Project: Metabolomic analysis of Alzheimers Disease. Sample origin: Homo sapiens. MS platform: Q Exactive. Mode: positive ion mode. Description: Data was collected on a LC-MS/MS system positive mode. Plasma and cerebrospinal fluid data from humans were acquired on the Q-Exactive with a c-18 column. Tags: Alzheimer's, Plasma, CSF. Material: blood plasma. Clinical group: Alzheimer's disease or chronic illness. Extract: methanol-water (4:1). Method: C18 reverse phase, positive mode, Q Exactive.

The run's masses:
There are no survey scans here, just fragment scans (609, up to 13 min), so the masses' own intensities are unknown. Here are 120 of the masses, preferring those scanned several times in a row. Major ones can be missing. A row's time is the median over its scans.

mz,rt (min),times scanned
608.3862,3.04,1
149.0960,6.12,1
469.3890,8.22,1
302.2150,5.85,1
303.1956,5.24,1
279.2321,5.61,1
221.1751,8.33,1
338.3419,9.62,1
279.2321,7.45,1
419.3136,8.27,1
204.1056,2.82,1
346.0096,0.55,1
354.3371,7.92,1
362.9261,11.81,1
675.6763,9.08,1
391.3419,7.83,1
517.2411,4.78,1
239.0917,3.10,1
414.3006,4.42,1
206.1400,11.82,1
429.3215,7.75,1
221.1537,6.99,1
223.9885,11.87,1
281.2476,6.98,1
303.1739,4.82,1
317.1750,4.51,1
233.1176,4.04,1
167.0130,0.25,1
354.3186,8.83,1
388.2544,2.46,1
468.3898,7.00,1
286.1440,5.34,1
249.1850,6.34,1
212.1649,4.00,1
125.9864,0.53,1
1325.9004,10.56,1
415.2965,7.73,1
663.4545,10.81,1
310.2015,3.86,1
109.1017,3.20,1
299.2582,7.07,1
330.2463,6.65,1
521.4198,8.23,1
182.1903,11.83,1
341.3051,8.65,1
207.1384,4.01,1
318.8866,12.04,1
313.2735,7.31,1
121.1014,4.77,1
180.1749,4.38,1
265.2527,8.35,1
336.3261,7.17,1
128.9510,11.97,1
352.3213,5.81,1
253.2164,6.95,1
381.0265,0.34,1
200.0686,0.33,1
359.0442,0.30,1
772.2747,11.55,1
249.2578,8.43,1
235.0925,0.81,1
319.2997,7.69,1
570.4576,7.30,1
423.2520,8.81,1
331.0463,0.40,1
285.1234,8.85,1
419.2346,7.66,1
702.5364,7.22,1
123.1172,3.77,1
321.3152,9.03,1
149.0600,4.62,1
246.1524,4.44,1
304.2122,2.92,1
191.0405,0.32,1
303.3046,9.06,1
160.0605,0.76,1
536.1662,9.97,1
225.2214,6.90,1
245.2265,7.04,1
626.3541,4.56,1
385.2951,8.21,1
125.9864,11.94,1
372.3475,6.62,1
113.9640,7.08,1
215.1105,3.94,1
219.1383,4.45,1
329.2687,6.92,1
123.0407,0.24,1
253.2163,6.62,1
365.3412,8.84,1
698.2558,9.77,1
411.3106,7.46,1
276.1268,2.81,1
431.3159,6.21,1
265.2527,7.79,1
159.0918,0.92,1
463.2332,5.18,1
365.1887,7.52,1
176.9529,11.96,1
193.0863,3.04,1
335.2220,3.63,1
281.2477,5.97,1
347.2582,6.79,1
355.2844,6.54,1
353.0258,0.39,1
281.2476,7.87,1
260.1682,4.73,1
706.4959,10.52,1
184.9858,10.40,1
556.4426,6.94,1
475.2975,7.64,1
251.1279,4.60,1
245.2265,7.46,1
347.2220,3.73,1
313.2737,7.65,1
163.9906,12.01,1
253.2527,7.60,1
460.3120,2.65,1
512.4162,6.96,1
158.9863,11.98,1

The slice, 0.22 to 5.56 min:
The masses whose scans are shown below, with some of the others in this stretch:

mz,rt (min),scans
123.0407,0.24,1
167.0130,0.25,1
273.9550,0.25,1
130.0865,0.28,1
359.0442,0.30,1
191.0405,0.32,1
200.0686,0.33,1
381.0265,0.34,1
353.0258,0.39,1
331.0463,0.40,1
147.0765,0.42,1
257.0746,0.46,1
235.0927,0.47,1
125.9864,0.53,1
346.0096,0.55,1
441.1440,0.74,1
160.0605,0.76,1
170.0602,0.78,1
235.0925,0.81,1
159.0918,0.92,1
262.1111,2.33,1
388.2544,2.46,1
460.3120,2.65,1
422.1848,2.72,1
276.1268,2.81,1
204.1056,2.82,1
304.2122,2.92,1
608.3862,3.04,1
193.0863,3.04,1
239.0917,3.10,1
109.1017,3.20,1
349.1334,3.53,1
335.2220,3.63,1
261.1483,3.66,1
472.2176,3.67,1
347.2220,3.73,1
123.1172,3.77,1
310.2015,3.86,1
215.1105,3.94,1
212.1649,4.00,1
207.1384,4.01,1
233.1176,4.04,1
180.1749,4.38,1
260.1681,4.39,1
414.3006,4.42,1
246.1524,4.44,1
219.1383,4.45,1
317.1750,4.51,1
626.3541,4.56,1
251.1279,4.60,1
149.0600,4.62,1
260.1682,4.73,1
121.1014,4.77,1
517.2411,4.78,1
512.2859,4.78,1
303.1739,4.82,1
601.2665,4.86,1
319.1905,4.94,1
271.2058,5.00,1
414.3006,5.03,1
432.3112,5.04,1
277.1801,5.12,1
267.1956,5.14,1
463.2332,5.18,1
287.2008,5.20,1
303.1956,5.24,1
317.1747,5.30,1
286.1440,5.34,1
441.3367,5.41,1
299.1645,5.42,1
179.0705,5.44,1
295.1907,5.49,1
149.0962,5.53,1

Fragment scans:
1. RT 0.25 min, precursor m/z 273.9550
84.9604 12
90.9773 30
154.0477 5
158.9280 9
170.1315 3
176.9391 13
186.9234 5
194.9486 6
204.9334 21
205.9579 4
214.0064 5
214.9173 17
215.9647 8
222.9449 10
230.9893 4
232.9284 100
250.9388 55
Likely inorganic or metal-containing ion.

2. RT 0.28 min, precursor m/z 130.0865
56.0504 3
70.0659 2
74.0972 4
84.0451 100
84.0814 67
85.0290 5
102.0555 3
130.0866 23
Tentatively Pipecolic acid, O=C(O)C1CCCCN1 (C6H11NO2, [M+H]+). Likely class: Carboxylic acids and derivatives.
Chance of each structure for C6H11NO2 [M+H]+:
- Pipecolic acid, O=C(O)C1CCCCN1, p=0.69
- something else, p=0.31
Fragment ions:
- m/z 74.0972 C4H12N+ (loss of C2O2)
- m/z 84.0451 C4H6NO+ (loss of C2H6O)
- m/z 84.0814 C5H10N+ (loss of CH2O2)
- m/z 85.0290 C4H5O2+ (loss of C2H7N)
- m/z 130.0866 precursor

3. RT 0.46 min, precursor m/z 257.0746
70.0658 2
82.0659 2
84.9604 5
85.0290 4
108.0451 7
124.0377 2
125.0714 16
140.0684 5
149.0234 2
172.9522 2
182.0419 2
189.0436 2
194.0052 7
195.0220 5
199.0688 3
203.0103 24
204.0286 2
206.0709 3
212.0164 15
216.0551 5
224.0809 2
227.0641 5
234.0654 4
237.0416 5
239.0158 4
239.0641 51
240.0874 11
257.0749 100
Tentatively Ethylenediaminetriacetic acid, O=C(O)CNCCN(CC(=O)O)CC(=O)O (C8H14N2O6, [M+Na]+). Likely class: Carboxylic acids and derivatives. This ion alone may not settle the call.
Fragment ions:
- m/z 82.0659 C5H8N+ (loss of C3H6NNaO6)
- m/z 85.0290 C4H5O2+ (loss of C4H9N2NaO4)
- m/z 108.0451 C6H6NO+
- m/z 124.0377 C4H7NNaO2+ (loss of C4H7NO4)
- m/z 125.0714 C6H9N2O+ (loss of C2H5NaO5)
- m/z 140.0684 C5H11NNaO2+ (loss of C3H3NO4)
- m/z 199.0688 C6H12N2NaO4+ (loss of C2H2O2)
- m/z 212.0164 C6H7NNaO6+ (loss of C2H7N)
- m/z 227.0641 C7H12N2NaO5+ (loss of CH2O)
- m/z 239.0641 C8H12N2NaO5+ (loss of H2O)
- m/z 257.0749 precursor

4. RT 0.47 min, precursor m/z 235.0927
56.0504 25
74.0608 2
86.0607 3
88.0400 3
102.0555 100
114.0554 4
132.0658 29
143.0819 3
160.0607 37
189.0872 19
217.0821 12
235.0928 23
Elutes with scan 3, and the two masses fit one molecule, C8H14N2O6, as [M+Na]+ there and [M+H]+ here. [M+H]+ of C8H14N2O6, probably Ethylenediaminetriacetic acid, O=C(O)CNCCN(CC(=O)O)CC(=O)O. Likely class: Carboxylic acids and derivatives.
Chance of each structure for C8H14N2O6 [M+H]+:
- Ethylenediaminetriacetic acid, O=C(O)CNCCN(CC(=O)O)CC(=O)O, p=0.71
- something else, p=0.29
Fragment ions:
- m/z 56.0504 C3H6N+ (loss of C5H9NO6)
- m/z 102.0555 C4H8NO2+ (loss of C4H7NO4)
- m/z 132.0658 C5H10NO3+ (loss of C3H5NO3)
- m/z 160.0607 C6H10NO4+ (loss of C2H5NO2)
- m/z 189.0872 C7H13N2O4+ (loss of CH2O2)
- m/z 217.0821 C8H13N2O5+ (loss of H2O)
- m/z 235.0928 precursor

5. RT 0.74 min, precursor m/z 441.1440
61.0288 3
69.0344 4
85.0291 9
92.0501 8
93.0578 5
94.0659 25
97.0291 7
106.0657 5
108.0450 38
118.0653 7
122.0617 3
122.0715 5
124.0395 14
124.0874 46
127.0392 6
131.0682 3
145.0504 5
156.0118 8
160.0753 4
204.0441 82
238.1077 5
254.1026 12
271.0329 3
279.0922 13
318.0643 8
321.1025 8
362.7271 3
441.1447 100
[M+H]+ of C18H24N4O7S, probably Cc1cc(C)nc(NS(=O)(=O)c2ccc(NC3OC(CO)C(O)C(O)C3O)cc2)n1. Likely class: Benzene and substituted derivatives.
Chance of each structure for C18H24N4O7S [M+H]+:
- Cc1cc(C)nc(NS(=O)(=O)c2ccc(NC3OC(CO)C(O)C(O)C3O)cc2)n1, p=0.73
- something else, p=0.27
Fragment ions:
- m/z 69.0344 C4H5O+
- m/z 85.0291 C4H5O2+
- m/z 92.0501 C6H6N+
- m/z 94.0659 C6H8N+
- m/z 97.0291 C5H5O2+
- m/z 106.0657 C7H8N+
- m/z 108.0450 C6H6NO+
- m/z 118.0653 C8H8N+
- m/z 122.0715 C6H8N3+
- m/z 124.0395 C6H6NO2+
- m/z 124.0874 C6H10N3+
- m/z 127.0392 C6H7O3+
- m/z 156.0118 C6H6NO2S+
- m/z 204.0441 C6H10N3O3S+
- m/z 238.1077 C12H16NO4+
- m/z 254.1026 C12H16NO5+ (loss of C6H9N3O2S)
- m/z 279.0922 C12H15N4O2S+ (loss of C6H10O5)
- m/z 318.0643 C10H14N4O6S+•
- m/z 321.1025 C14H17N4O3S+ (loss of C4H8O4)
- m/z 441.1447 precursor

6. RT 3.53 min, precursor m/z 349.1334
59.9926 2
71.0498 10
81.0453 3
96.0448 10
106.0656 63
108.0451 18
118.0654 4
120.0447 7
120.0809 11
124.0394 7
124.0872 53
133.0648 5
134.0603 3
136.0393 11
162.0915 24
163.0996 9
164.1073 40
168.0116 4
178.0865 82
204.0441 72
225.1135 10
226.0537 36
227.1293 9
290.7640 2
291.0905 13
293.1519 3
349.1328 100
Tentatively Cc1cc(C)nc(NS(=O)(=O)c2ccc(NC(=O)C(C)C)cc2)n1 or a related isomer (C16H20N4O3S, [M+H]+). Likely class: Benzene and substituted derivatives.
Fragment ions:
- m/z 71.0498 C4H7O+
- m/z 81.0453 C4H5N2+
- m/z 96.0448 C5H6NO+
- m/z 106.0656 C7H8N+
- m/z 108.0451 C6H6NO+
- m/z 118.0654 C8H8N+
- m/z 120.0447 C7H6NO+
- m/z 120.0809 C8H10N+
- m/z 124.0394 C6H6NO2+
- m/z 124.0872 C6H10N3+
- m/z 133.0648 C9H9O+
- m/z 136.0393 C7H6NO2+
- m/z 162.0915 C10H12NO+ (loss of C6H9N3O2S)
- m/z 163.0996 C10H13NO+•
- m/z 164.1073 C10H14NO+ (loss of C6H7N3O2S)
- m/z 168.0116 C7H6NO2S+ (loss of C9H15N3O)
- m/z 178.0865 C10H12NO2+ (loss of C6H9N3OS)
- m/z 204.0441 C6H10N3O3S+ (loss of C10H11N)
- m/z 225.1135 C13H13N4+ (loss of C3H8O3S)
- m/z 226.0537 C10H12NO3S+ (loss of C6H9N3)
- m/z 227.1293 C13H15N4+ (loss of C3H6O3S)
- m/z 349.1328 precursor

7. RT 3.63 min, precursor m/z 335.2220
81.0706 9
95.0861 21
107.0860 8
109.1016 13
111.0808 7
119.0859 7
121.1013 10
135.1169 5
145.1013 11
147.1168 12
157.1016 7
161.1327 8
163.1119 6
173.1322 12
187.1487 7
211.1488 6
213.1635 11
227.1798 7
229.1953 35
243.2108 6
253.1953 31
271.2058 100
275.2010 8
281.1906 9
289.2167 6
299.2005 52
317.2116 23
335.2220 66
C20H31O4+; most likely C20H30O4 as [M+H]+. No structure assigned.
Chance of each structure for C20H30O4 [M+H]+:
- C=CC1(C)CC(O)C2(CCC3C(C)(C(=O)O)CCCC3(C)C2=O)C1, p=0.17
- something else, p=0.83
Fragment ions:
- m/z 81.0706 C6H9+
- m/z 95.0861 C7H11+
- m/z 107.0860 C8H11+
- m/z 109.1016 C8H13+
- m/z 111.0808 C7H11O+
- m/z 119.0859 C9H11+
- m/z 121.1013 C9H13+
- m/z 135.1169 C10H15+
- m/z 145.1013 C11H13+ (loss of C9H18O4)
- m/z 147.1168 C11H15+ (loss of C9H16O4)
- m/z 157.1016 C12H13+ (loss of C8H18O4)
- m/z 161.1327 C12H17+ (loss of C8H14O4)
- m/z 163.1119 C11H15O+ (loss of C9H16O3)
- m/z 173.1322 C13H17+ (loss of C7H14O4)
- m/z 187.1487 C14H19+ (loss of C6H12O4)
- m/z 227.1798 C17H23+ (loss of C3H8O4)
- m/z 229.1953 C17H25+ (loss of C3H6O4)
- m/z 243.2108 C18H27+ (loss of C2H4O4)
- m/z 253.1953 C19H25+
- m/z 271.2058 C19H27O+ (loss of CH2O2 + H2O)
- m/z 275.2010 C18H27O2+ (loss of C2H4O2)
- m/z 281.1906 C20H25O+ (loss of 3 H2O)
- m/z 289.2167 C19H29O2+ (loss of CH2O2)
- m/z 317.2116 C20H29O3+ (loss of H2O)
- m/z 335.2220 precursor

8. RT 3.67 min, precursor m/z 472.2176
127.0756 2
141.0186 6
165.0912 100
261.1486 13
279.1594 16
[M+NH4]+ of C22H30O10; probably alpha-CEHC glucuronide, Cc1c(C)c2c(c(C)c1OC1OC(C(=O)O)C(O)C(O)C1O)CCC(C)(CCC(=O)O)O2 or a near isomer. Likely class: Organooxygen compounds.
Chance of each structure for C22H30O10 [M+NH4]+:
- alpha-CEHC glucuronide, Cc1c(C)c2c(c(C)c1OC1OC(C(=O)O)C(O)C(O)C1O)CCC(C)(CCC(=O)O)O2, p=0.36
- something else, p=0.64
Fragment ions:
- m/z 141.0186 C6H5O4+
- m/z 165.0912 C10H13O2+
- m/z 261.1486 C16H21O3+
- m/z 279.1594 C16H23O4+ (loss of C6H11NO6)

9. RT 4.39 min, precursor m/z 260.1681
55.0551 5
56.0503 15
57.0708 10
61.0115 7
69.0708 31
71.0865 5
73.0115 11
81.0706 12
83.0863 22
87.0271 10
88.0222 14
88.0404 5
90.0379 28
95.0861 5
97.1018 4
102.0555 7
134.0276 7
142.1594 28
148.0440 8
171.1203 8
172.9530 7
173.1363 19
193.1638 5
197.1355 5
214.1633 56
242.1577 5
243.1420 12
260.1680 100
C13H26NO2S+; most likely C13H25NO2S as [M+H]+. No structure assigned. Likely class: Carboxylic acids and derivatives.
Chance of each structure for C13H25NO2S [M+H]+:
- CCCCCCCCC1NC(C(=O)O)CCS1 (in silico), p=0.08
- CCCCCCC=CCNC(CCS)C(=O)O (in silico), p=0.07
- something else, p=0.85
Fragment ions:
- m/z 55.0551 C4H7+
- m/z 56.0503 C3H6N+
- m/z 57.0708 C4H9+
- m/z 61.0115 C2H5S+ (loss of C11H21NO2)
- m/z 69.0708 C5H9+ (loss of C8H17NO2S)
- m/z 71.0865 C5H11+ (loss of C8H15NO2S)
- m/z 73.0115 C3H5S+ (loss of C10H21NO2)
- m/z 81.0706 C6H9+ (loss of C7H17NO2S)
- m/z 83.0863 C6H11+ (loss of C7H15NO2S)
- m/z 87.0271 C4H7S+ (loss of C9H19NO2)
- m/z 88.0222 C3H6NS+ (loss of C10H20O2)
- m/z 88.0404 C3H6NO2+ (loss of C10H20S)
- m/z 90.0379 C3H8NS+ (loss of C10H18O2)
- m/z 95.0861 C7H11+ (loss of C6H15NO2S)
- m/z 97.1018 C7H13+ (loss of C6H13NO2S)
- m/z 102.0555 C4H8NO2+ (loss of C9H18S)
- m/z 134.0276 C4H8NO2S+ (loss of C9H18)
- m/z 142.1594 C9H20N+ (loss of C4H6O2S)
- m/z 148.0440 C5H10NO2S+ (loss of C8H16)
- m/z 171.1203 C10H19S+ (loss of C3H7NO2)
- m/z 173.1363 C10H21S+ (loss of C3H5NO2)
- m/z 214.1633 C12H24NS+ (loss of CH2O2)
- m/z 242.1577 C13H24NOS+ (loss of H2O)
- m/z 243.1420 C13H23O2S+ (loss of NH3)
- m/z 260.1680 precursor

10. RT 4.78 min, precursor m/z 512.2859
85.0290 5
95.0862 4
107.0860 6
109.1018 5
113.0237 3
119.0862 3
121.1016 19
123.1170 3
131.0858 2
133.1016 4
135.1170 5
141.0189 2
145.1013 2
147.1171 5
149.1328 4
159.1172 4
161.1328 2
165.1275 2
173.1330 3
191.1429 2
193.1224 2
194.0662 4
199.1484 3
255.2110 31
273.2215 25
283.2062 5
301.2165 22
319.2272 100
C26H42NO9+; most likely C26H38O9 as [M+NH4]+. No structure assigned.
Fragment ions:
- m/z 85.0290 C4H5O2+
- m/z 107.0860 C8H11+
- m/z 109.1018 C8H13+
- m/z 121.1016 C9H13+
- m/z 133.1016 C10H13+
- m/z 135.1170 C10H15+
- m/z 147.1171 C11H15+
- m/z 159.1172 C12H15+
- m/z 194.0662 C6H12NO6+
- m/z 255.2110 C19H27+
- m/z 273.2215 C19H29O+
- m/z 283.2062 C20H27O+
- m/z 301.2165 C20H29O2+
- m/z 319.2272 C20H31O3+ (loss of C6H11NO6)

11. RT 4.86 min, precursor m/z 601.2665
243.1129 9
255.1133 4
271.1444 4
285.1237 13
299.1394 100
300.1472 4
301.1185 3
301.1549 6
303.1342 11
The ion is C33H37N4O7+. Likely class: Tetrapyrroles and derivatives.
Fragment ions:
- m/z 243.1129 C14H15N2O2+
- m/z 271.1444 C16H19N2O2+
- m/z 285.1237 C16H17N2O3+
- m/z 299.1394 C17H19N2O3+
- m/z 301.1549 C17H21N2O3+
- m/z 303.1342 C16H19N2O4+

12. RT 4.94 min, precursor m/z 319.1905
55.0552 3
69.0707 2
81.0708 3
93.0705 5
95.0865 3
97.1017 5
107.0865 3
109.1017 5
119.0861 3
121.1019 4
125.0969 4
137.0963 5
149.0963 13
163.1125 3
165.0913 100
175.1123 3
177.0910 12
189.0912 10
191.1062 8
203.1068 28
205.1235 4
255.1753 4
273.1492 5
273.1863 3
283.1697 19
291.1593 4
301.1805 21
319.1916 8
The ion is C19H27O4+.
Fragment ions:
- m/z 93.0705 C7H9+
- m/z 97.1017 C7H13+
- m/z 109.1017 C8H13+
- m/z 137.0963 C9H13O+ (loss of C10H14O3)
- m/z 149.0963 C10H13O+ (loss of C9H14O3)
- m/z 165.0913 C10H13O2+ (loss of C9H14O2)
- m/z 177.0910 C11H13O2+ (loss of C8H14O2)
- m/z 189.0912 C12H13O2+ (loss of C7H14O2)
- m/z 203.1068 C13H15O2+ (loss of C6H12O2)
- m/z 205.1235 C13H17O2+ (loss of C6H10O2)
- m/z 255.1753 C18H23O+ (loss of CH2O2 + H2O)
- m/z 273.1492 C17H21O3+ (loss of C2H6O)
- m/z 283.1697 C19H23O2+ (loss of 2 H2O)
- m/z 301.1805 C19H25O3+ (loss of H2O)
- m/z 319.1916 precursor

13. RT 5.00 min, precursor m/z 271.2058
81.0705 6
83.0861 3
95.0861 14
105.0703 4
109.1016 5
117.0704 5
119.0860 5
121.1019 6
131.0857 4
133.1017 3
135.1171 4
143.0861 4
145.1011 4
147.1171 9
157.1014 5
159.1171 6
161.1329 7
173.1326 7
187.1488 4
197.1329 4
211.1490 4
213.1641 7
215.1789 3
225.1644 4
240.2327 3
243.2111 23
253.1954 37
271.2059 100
The ion is C19H27O+. Likely class: Steroids and steroid derivatives.
Fragment ions:
- m/z 81.0705 C6H9+ (loss of C13H18O)
- m/z 83.0861 C6H11+ (loss of C13H16O)
- m/z 95.0861 C7H11+ (loss of C12H16O)
- m/z 105.0703 C8H9+ (loss of C11H18O)
- m/z 109.1016 C8H13+ (loss of C11H14O)
- m/z 117.0704 C9H9+ (loss of C10H18O)
- m/z 119.0860 C9H11+ (loss of C10H16O)
- m/z 121.1019 C9H13+ (loss of C10H14O)
- m/z 131.0857 C10H11+ (loss of C9H16O)
- m/z 133.1017 C10H13+ (loss of C9H14O)
- m/z 135.1171 C10H15+ (loss of C9H12O)
- m/z 143.0861 C11H11+ (loss of C8H16O)
- m/z 145.1011 C11H13+ (loss of C8H14O)
- m/z 147.1171 C11H15+ (loss of C8H12O)
- m/z 157.1014 C12H13+ (loss of C7H14O)
- m/z 159.1171 C12H15+ (loss of C7H12O)
- m/z 161.1329 C12H17+ (loss of C7H10O)
- m/z 173.1326 C13H17+ (loss of C6H10O)
- m/z 187.1488 C14H19+ (loss of C5H8O)
- m/z 197.1329 C15H17+ (loss of C4H10O)
- m/z 211.1490 C16H19+ (loss of C3H8O)
- m/z 213.1641 C16H21+ (loss of C3H6O)
- m/z 225.1644 C17H21+ (loss of C2H6O)
- m/z 243.2111 C18H27+ (loss of CO)
- m/z 253.1954 C19H25+ (loss of H2O)
- m/z 271.2059 precursor

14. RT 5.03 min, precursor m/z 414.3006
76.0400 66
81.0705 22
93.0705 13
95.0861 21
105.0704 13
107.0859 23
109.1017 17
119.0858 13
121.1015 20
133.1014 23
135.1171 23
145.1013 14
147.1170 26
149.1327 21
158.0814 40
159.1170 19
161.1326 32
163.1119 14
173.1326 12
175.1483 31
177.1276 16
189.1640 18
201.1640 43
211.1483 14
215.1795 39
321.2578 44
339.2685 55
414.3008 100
The ion is C26H40NO3+. Likely class: Steroids and steroid derivatives.
Fragment ions:
- m/z 76.0400 C2H6NO2+
- m/z 81.0705 C6H9+
- m/z 93.0705 C7H9+
- m/z 95.0861 C7H11+
- m/z 105.0704 C8H9+
- m/z 107.0859 C8H11+
- m/z 109.1017 C8H13+
- m/z 119.0858 C9H11+
- m/z 121.1015 C9H13+
- m/z 133.1014 C10H13+
- m/z 135.1171 C10H15+
- m/z 145.1013 C11H13+
- m/z 147.1170 C11H15+
- m/z 149.1327 C11H17+
- m/z 158.0814 C7H12NO3+
- m/z 159.1170 C12H15+
- m/z 161.1326 C12H17+
- m/z 163.1119 C11H15O+
- m/z 173.1326 C13H17+
- m/z 175.1483 C13H19+
- m/z 177.1276 C12H17O+
- m/z 189.1640 C14H21+
- m/z 201.1640 C15H21+
- m/z 211.1483 C16H19+
- m/z 215.1795 C16H23+ (loss of C10H17NO3)
- m/z 321.2578 C24H33+ (loss of C2H7NO3)
- m/z 339.2685 C24H35O+ (loss of C2H5NO2)
- m/z 414.3008 precursor

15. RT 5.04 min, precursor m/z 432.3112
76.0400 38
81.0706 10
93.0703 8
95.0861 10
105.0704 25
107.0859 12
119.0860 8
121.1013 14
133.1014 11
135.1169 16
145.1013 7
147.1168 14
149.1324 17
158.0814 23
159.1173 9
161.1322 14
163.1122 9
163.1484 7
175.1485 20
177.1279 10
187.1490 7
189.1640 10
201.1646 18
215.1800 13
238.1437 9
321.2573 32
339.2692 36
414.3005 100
[M+H-H2O]+, C26H43NO5, CC(CCC(=O)NCC(=O)O)C1CCC2C3C(O)CC4CC(O)CCC4(C)C3CCC12C, Glycoursodeoxycholic acid [level 2]. Compound class: Lipids and lipid-like molecules > Steroids and steroid derivatives.
Fragment ions:
- m/z 76.0400 C2H6NO2+
- m/z 81.0706 C6H9+
- m/z 93.0703 C7H9+
- m/z 95.0861 C7H11+
- m/z 105.0704 C8H9+
- m/z 107.0859 C8H11+
- m/z 119.0860 C9H11+
- m/z 121.1013 C9H13+
- m/z 133.1014 C10H13+
- m/z 135.1169 C10H15+
- m/z 145.1013 C11H13+
- m/z 147.1168 C11H15+
- m/z 149.1324 C11H17+
- m/z 158.0814 C7H12NO3+
- m/z 159.1173 C12H15+
- m/z 161.1322 C12H17+
- m/z 163.1122 C11H15O+
- m/z 163.1484 C12H19+
- m/z 175.1485 C13H19+
- m/z 177.1279 C12H17O+
- m/z 187.1490 C14H19+
- m/z 189.1640 C14H21+
- m/z 201.1646 C15H21+
- m/z 215.1800 C16H23+
- m/z 238.1437 C13H20NO3+ (loss of C13H22O)
- m/z 339.2692 C24H35O+ (loss of C2H7NO3)
- m/z 414.3005 C26H40NO3+ (loss of H2O)

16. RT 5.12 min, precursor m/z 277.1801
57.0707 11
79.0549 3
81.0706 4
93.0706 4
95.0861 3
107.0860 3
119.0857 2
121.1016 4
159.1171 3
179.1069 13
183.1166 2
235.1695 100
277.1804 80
The ion is C17H25O3+.
Fragment ions:
- m/z 57.0707 C4H9+
- m/z 179.1069 C11H15O2+ (loss of C6H10O)
- m/z 235.1695 C15H23O2+ (loss of C2H2O)
- m/z 277.1804 precursor

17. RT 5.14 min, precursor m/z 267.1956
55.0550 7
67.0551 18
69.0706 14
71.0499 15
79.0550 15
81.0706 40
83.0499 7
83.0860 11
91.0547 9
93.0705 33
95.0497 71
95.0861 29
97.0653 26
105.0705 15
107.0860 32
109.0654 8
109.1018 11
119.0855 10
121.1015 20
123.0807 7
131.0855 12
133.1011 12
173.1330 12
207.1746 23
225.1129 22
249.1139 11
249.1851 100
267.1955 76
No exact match. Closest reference: FA 18:2;O3 ([M+H-2H2O]+ 293.2111), shifted by -26.0157 (-C2H2). Ion formula C16H27O3+. Treat the relationship as a lead only.
Fragment ions:
- m/z 55.0550 C4H7+
- m/z 67.0551 C5H7+
- m/z 69.0706 C5H9+ (loss of C11H18O3)
- m/z 71.0499 C4H7O+ (loss of C12H20O2)
- m/z 79.0550 C6H7+ (loss of C10H20O3)
- m/z 81.0706 C6H9+ (loss of C10H18O3)
- m/z 83.0499 C5H7O+ (loss of C11H20O2)
- m/z 83.0860 C6H11+ (loss of C10H16O3)
- m/z 91.0547 C7H7+ (loss of C9H20O3)
- m/z 93.0705 C7H9+ (loss of C9H18O3)
- m/z 95.0497 C6H7O+ (loss of C10H20O2)
- m/z 95.0861 C7H11+ (loss of C9H16O3)
- m/z 97.0653 C6H9O+ (loss of C10H18O2)
- m/z 105.0705 C8H9+ (loss of C8H18O3)
- m/z 107.0860 C8H11+ (loss of C8H16O3)
- m/z 109.0654 C7H9O+ (loss of C9H18O2)
- m/z 109.1018 C8H13+ (loss of C8H14O3)
- m/z 119.0855 C9H11+ (loss of C7H16O3)
- m/z 121.1015 C9H13+ (loss of C7H14O3)
- m/z 123.0807 C8H11O+ (loss of C8H16O2)
- m/z 131.0855 C10H11+
- m/z 133.1011 C10H13+ (loss of C6H14O3)
- m/z 173.1330 C13H17+
- m/z 249.1851 C16H25O2+ (loss of H2O)
- m/z 267.1955 precursor

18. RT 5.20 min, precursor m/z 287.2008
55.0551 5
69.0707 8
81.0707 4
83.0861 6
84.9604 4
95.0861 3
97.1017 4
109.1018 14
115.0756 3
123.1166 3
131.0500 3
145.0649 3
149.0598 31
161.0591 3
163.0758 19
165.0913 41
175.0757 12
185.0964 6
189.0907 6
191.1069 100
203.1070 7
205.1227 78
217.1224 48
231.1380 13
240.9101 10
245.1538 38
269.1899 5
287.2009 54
The ion is C19H27O2+. Likely class: Prenol lipids.
Fragment ions:
- m/z 55.0551 C4H7+
- m/z 69.0707 C5H9+
- m/z 81.0707 C6H9+
- m/z 83.0861 C6H11+
- m/z 97.1017 C7H13+ (loss of C12H14O2)
- m/z 109.1018 C8H13+ (loss of C11H14O2)
- m/z 149.0598 C9H9O2+ (loss of C10H18)
- m/z 163.0758 C10H11O2+ (loss of C9H16)
- m/z 165.0913 C10H13O2+ (loss of C9H14)
- m/z 175.0757 C11H11O2+ (loss of C8H16)
- m/z 185.0964 C13H13O+ (loss of C6H14O)
- m/z 191.1069 C12H15O2+ (loss of C7H12)
- m/z 203.1070 C13H15O2+ (loss of C6H12)
- m/z 205.1227 C13H17O2+ (loss of C6H10)
- m/z 217.1224 C14H17O2+ (loss of C5H10)
- m/z 231.1380 C15H19O2+ (loss of C4H8)
- m/z 245.1538 C16H21O2+ (loss of C3H6)
- m/z 287.2009 precursor

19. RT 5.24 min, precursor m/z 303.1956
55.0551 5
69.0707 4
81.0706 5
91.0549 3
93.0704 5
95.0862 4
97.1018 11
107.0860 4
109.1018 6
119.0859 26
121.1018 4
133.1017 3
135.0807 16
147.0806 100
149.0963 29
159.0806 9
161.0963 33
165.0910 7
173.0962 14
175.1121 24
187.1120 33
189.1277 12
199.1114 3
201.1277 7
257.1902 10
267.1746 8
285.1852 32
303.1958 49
The ion is C19H27O3+.
Fragment ions:
- m/z 55.0551 C4H7+
- m/z 81.0706 C6H9+
- m/z 93.0704 C7H9+
- m/z 95.0862 C7H11+
- m/z 97.1018 C7H13+
- m/z 107.0860 C8H11+ (loss of C11H16O3)
- m/z 109.1018 C8H13+ (loss of C11H14O3)
- m/z 119.0859 C9H11+ (loss of C10H16O3)
- m/z 135.0807 C9H11O+ (loss of C10H16O2)
- m/z 147.0806 C10H11O+ (loss of C9H16O2)
- m/z 149.0963 C10H13O+ (loss of C9H14O2)
- m/z 159.0806 C11H11O+ (loss of C8H16O2)
- m/z 161.0963 C11H13O+ (loss of C8H14O2)
- m/z 165.0910 C10H13O2+ (loss of C9H14O)
- m/z 173.0962 C12H13O+ (loss of C7H14O2)
- m/z 175.1121 C12H15O+ (loss of C7H12O2)
- m/z 187.1120 C13H15O+ (loss of C6H12O2)
- m/z 189.1277 C13H17O+ (loss of C6H10O2)
- m/z 201.1277 C14H17O+ (loss of C5H10O2)
- m/z 257.1902 C18H25O+ (loss of CH2O2)
- m/z 267.1746 C19H23O+ (loss of 2 H2O)
- m/z 285.1852 C19H25O2+ (loss of H2O)
- m/z 303.1958 precursor

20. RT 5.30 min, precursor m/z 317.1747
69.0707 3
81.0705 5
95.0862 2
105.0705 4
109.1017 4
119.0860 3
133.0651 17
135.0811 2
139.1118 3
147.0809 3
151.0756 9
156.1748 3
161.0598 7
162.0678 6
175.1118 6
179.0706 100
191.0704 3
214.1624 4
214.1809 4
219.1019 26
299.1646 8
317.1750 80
C19H25O4+; most likely C19H24O4 as [M+H]+. No structure assigned.
Fragment ions:
- m/z 81.0705 C6H9+
- m/z 109.1017 C8H13+
- m/z 133.0651 C9H9O+ (loss of C10H16O3)
- m/z 151.0756 C9H11O2+ (loss of C10H14O2)
- m/z 161.0598 C10H9O2+ (loss of C9H16O2)
- m/z 175.1118 C12H15O+ (loss of C7H10O3)
- m/z 179.0706 C10H11O3+ (loss of C9H14O)
- m/z 219.1019 C13H15O3+ (loss of C6H10O)
- m/z 299.1646 C19H23O3+ (loss of H2O)
- m/z 317.1750 precursor

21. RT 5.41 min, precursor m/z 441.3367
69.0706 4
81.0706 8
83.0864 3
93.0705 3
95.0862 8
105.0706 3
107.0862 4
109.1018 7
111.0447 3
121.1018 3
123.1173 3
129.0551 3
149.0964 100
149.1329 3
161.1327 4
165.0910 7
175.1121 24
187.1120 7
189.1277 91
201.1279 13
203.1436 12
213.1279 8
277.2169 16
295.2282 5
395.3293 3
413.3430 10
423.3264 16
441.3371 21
The ion is C29H45O3+. Likely class: Prenol lipids.
Fragment ions:
- m/z 81.0706 C6H9+
- m/z 95.0862 C7H11+
- m/z 107.0862 C8H11+
- m/z 109.1018 C8H13+
- m/z 149.0964 C10H13O+
- m/z 165.0910 C10H13O2+
- m/z 175.1121 C12H15O+
- m/z 187.1120 C13H15O+
- m/z 189.1277 C13H17O+
- m/z 201.1279 C14H17O+
- m/z 203.1436 C14H19O+
- m/z 213.1279 C15H17O+
- m/z 277.2169 C18H29O2+ (loss of C11H16O)
- m/z 295.2282 C18H31O3+ (loss of C11H14)
- m/z 413.3430 C28H45O2+ (loss of CO)
- m/z 423.3264 C29H43O2+ (loss of H2O)
- m/z 441.3371 precursor

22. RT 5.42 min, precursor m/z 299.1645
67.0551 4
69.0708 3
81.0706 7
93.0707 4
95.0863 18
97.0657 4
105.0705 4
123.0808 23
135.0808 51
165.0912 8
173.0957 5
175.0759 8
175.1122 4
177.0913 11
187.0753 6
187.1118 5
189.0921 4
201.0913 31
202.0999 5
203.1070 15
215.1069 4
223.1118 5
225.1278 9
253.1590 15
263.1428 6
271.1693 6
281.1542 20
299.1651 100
The ion is C19H23O3+.
Fragment ions:
- m/z 67.0551 C5H7+
- m/z 69.0708 C5H9+
- m/z 81.0706 C6H9+
- m/z 93.0707 C7H9+
- m/z 95.0863 C7H11+
- m/z 97.0657 C6H9O+
- m/z 105.0705 C8H9+ (loss of C11H14O3)
- m/z 123.0808 C8H11O+ (loss of C11H12O2)
- m/z 135.0808 C9H11O+ (loss of C10H12O2)
- m/z 165.0912 C10H13O2+ (loss of C9H10O)
- m/z 173.0957 C12H13O+ (loss of C7H10O2)
- m/z 175.0759 C11H11O2+ (loss of C8H12O)
- m/z 175.1122 C12H15O+ (loss of C7H8O2)
- m/z 177.0913 C11H13O2+ (loss of C8H10O)
- m/z 187.0753 C12H11O2+ (loss of C7H12O)
- m/z 187.1118 C13H15O+ (loss of C6H8O2)
- m/z 189.0921 C12H13O2+ (loss of C7H10O)
- m/z 201.0913 C13H13O2+ (loss of C6H10O)
- m/z 202.0999 C13H14O2+•
- m/z 203.1070 C13H15O2+ (loss of C6H8O)
- m/z 215.1069 C14H15O2+ (loss of C5H8O)
- m/z 223.1118 C16H15O+ (loss of C3H8O2)
- m/z 225.1278 C16H17O+ (loss of C3H6O2)
- m/z 253.1590 C18H21O+ (loss of CH2O2)
- m/z 271.1693 C18H23O2+ (loss of CO)
- m/z 281.1542 C19H21O2+ (loss of H2O)
- m/z 299.1651 precursor

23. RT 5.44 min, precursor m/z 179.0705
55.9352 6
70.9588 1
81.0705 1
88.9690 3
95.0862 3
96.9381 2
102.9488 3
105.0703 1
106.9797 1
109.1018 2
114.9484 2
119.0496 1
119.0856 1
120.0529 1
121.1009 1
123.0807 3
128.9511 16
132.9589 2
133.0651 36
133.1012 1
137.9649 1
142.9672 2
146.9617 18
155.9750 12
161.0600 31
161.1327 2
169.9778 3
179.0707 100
C10H11O3+; most likely C10H10O3 as [M+H]+. No structure assigned.
Fragment ions:
- m/z 95.0862 C7H11+ (loss of C3O3)
- m/z 123.0807 C8H11O+ (loss of C2O2)
- m/z 133.0651 C9H9O+ (loss of CH2O2)
- m/z 161.0600 C10H9O2+ (loss of H2O)
- m/z 179.0707 precursor

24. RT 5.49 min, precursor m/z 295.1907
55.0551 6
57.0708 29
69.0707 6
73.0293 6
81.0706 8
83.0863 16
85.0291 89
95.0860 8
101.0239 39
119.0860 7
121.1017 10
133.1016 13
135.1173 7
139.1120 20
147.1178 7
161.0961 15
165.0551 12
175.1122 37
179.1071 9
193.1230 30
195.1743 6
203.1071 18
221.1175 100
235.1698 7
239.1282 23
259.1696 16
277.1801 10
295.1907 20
C17H27O4+; most likely C17H26O4 as [M+H]+. No structure assigned.
Fragment ions:
- m/z 55.0551 C4H7+
- m/z 57.0708 C4H9+
- m/z 69.0707 C5H9+
- m/z 73.0293 C3H5O2+
- m/z 81.0706 C6H9+
- m/z 83.0863 C6H11+
- m/z 85.0291 C4H5O2+
- m/z 95.0860 C7H11+
- m/z 101.0239 C4H5O3+ (loss of C13H22O)
- m/z 119.0860 C9H11+ (loss of C8H16O4)
- m/z 121.1017 C9H13+ (loss of C8H14O4)
- m/z 133.1016 C10H13+ (loss of C7H14O4)
- m/z 135.1173 C10H15+ (loss of C7H12O4)
- m/z 139.1120 C9H15O+ (loss of C8H12O3)
- m/z 147.1178 C11H15+ (loss of C6H12O4)
- m/z 161.0961 C11H13O+ (loss of C6H14O3)
- m/z 165.0551 C9H9O3+ (loss of C8H18O)
- m/z 175.1122 C12H15O+ (loss of C5H12O3)
- m/z 179.1071 C11H15O2+ (loss of C6H12O2)
- m/z 193.1230 C12H17O2+ (loss of C5H10O2)
- m/z 195.1743 C13H23O+ (loss of C4H4O3)
- m/z 221.1175 C13H17O3+ (loss of C4H10O)
- m/z 235.1698 C15H23O2+ (loss of C2H4O2)
- m/z 239.1282 C13H19O4+ (loss of C4H8)
- m/z 259.1696 C17H23O2+ (loss of 2 H2O)
- m/z 277.1801 C17H25O3+ (loss of H2O)
- m/z 295.1907 precursor

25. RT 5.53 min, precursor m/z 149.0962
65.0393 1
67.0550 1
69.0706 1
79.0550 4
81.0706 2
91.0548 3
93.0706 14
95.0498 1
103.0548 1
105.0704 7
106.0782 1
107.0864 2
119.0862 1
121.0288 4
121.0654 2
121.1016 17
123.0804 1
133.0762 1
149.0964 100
The ion is C10H13O+.
Fragment ions:
- m/z 65.0393 C5H5+ (loss of C5H8O)
- m/z 79.0550 C6H7+ (loss of C4H6O)
- m/z 81.0706 C6H9+ (loss of C4H4O)
- m/z 91.0548 C7H7+ (loss of C3H6O)
- m/z 93.0706 C7H9+ (loss of C3H4O)
- m/z 95.0498 C6H7O+ (loss of C4H6)
- m/z 103.0548 C8H7+ (loss of C2H6O)
- m/z 105.0704 C8H9+ (loss of C2H4O)
- m/z 107.0864 C8H11+ (loss of C2H2O)
- m/z 119.0862 C9H11+ (loss of CH2O)
- m/z 121.0654 C8H9O+ (loss of C2H4)
- m/z 121.1016 C9H13+ (loss of CO)
- m/z 123.0804 C8H11O+ (loss of C2H2)
- m/z 149.0964 precursor

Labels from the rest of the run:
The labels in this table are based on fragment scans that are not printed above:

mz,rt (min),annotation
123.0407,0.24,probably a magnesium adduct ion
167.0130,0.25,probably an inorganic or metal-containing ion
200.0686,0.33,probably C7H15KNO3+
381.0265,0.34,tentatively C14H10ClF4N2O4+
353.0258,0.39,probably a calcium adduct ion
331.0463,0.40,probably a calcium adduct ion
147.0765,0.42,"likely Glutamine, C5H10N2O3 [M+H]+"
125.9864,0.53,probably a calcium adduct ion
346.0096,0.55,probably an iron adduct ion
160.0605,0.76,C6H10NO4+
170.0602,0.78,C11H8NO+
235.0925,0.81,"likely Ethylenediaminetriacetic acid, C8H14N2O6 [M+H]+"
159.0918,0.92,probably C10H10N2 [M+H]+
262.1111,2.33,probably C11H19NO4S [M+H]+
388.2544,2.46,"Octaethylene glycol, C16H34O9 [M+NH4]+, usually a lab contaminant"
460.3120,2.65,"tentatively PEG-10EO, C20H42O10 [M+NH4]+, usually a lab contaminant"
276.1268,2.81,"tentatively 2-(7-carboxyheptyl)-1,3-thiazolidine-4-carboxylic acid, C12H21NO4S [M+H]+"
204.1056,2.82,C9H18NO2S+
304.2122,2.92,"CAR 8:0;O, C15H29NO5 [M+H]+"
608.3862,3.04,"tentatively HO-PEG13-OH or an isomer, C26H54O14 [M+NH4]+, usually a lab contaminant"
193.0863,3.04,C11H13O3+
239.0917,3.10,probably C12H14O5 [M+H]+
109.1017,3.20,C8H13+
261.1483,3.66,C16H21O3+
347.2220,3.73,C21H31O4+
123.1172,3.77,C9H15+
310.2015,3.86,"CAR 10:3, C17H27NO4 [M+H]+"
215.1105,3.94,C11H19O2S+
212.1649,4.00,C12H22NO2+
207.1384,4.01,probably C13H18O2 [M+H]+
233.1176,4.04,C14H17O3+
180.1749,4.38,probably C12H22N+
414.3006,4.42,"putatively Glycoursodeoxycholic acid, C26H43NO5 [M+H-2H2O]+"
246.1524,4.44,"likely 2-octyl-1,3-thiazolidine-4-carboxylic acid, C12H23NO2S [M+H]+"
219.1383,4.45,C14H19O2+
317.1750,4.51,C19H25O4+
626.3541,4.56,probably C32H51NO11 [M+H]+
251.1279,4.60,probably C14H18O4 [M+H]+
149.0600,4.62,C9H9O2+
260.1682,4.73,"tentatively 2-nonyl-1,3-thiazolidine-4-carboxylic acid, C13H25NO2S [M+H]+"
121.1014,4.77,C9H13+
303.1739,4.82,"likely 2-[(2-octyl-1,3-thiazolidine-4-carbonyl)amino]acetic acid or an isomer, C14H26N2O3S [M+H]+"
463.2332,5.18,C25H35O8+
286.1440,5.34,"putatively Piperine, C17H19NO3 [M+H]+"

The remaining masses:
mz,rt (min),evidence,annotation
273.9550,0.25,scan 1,probably an inorganic or metal-containing ion
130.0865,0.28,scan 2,"tentatively Pipecolic acid, C6H11NO2 [M+H]+"
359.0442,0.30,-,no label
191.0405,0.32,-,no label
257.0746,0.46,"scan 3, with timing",probably [M+Na]+ of the molecule that gives 235.0927 (likely Ethylenediaminetriacetic acid)
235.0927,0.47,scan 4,"likely Ethylenediaminetriacetic acid, C8H14N2O6 [M+H]+"
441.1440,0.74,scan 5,"likely Cc1cc(C)nc(NS(=O)(=O)c2ccc(NC3OC(CO)C(O)C(O)C3O)cc2)n1, C18H24N4O7S [M+H]+"
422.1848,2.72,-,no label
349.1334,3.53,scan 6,"tentatively Cc1cc(C)nc(NS(=O)(=O)c2ccc(NC(=O)C(C)C)cc2)n1 or an isomer, C16H20N4O3S [M+H]+"
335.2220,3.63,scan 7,probably C20H30O4 [M+H]+
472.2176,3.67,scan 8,"likely alpha-CEHC glucuronide or an isomer, C22H30O10 [M+NH4]+"
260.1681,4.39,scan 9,probably C13H25NO2S [M+H]+
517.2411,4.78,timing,probably [M+Na]+ of the molecule that gives 512.2859 (C26H38O9)
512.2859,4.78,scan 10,probably C26H38O9 [M+NH4]+
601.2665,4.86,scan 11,C33H37N4O7+
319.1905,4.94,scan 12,C19H27O4+
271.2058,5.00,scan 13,C19H27O+
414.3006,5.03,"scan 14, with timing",probably [M+H-2H2O]+ of the molecule that gives 432.3112 (putatively Glycoursodeoxycholic acid)
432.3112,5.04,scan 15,"putatively Glycoursodeoxycholic acid, C26H43NO5 [M+H-H2O]+"
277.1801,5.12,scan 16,C17H25O3+
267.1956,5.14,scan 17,C16H27O3+
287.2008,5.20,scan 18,C19H27O2+
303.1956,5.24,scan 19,C19H27O3+
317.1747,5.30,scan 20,probably C19H24O4 [M+H]+
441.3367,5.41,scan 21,C29H45O3+
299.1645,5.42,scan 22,C19H23O3+
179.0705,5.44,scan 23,probably C10H10O3 [M+H]+
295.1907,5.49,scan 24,probably C17H26O4 [M+H]+
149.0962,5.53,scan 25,C10H13O+

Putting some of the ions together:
- At 0.47 min, 2 masses probably come from one molecule, likely Ethylenediaminetriacetic acid (C8H14N2O6): 235.0927 [M+H]+ and 257.0746 [M+Na]+.
- At 4.78 min, 2 masses probably come from one molecule, C26H38O9: 512.2859 [M+NH4]+ and 517.2411 [M+Na]+.
- At 5.04 min, 2 masses probably come from one molecule, putatively Glycoursodeoxycholic acid (C26H43NO5): 432.3112 [M+H-H2O]+ and 414.3006 [M+H-2H2O]+.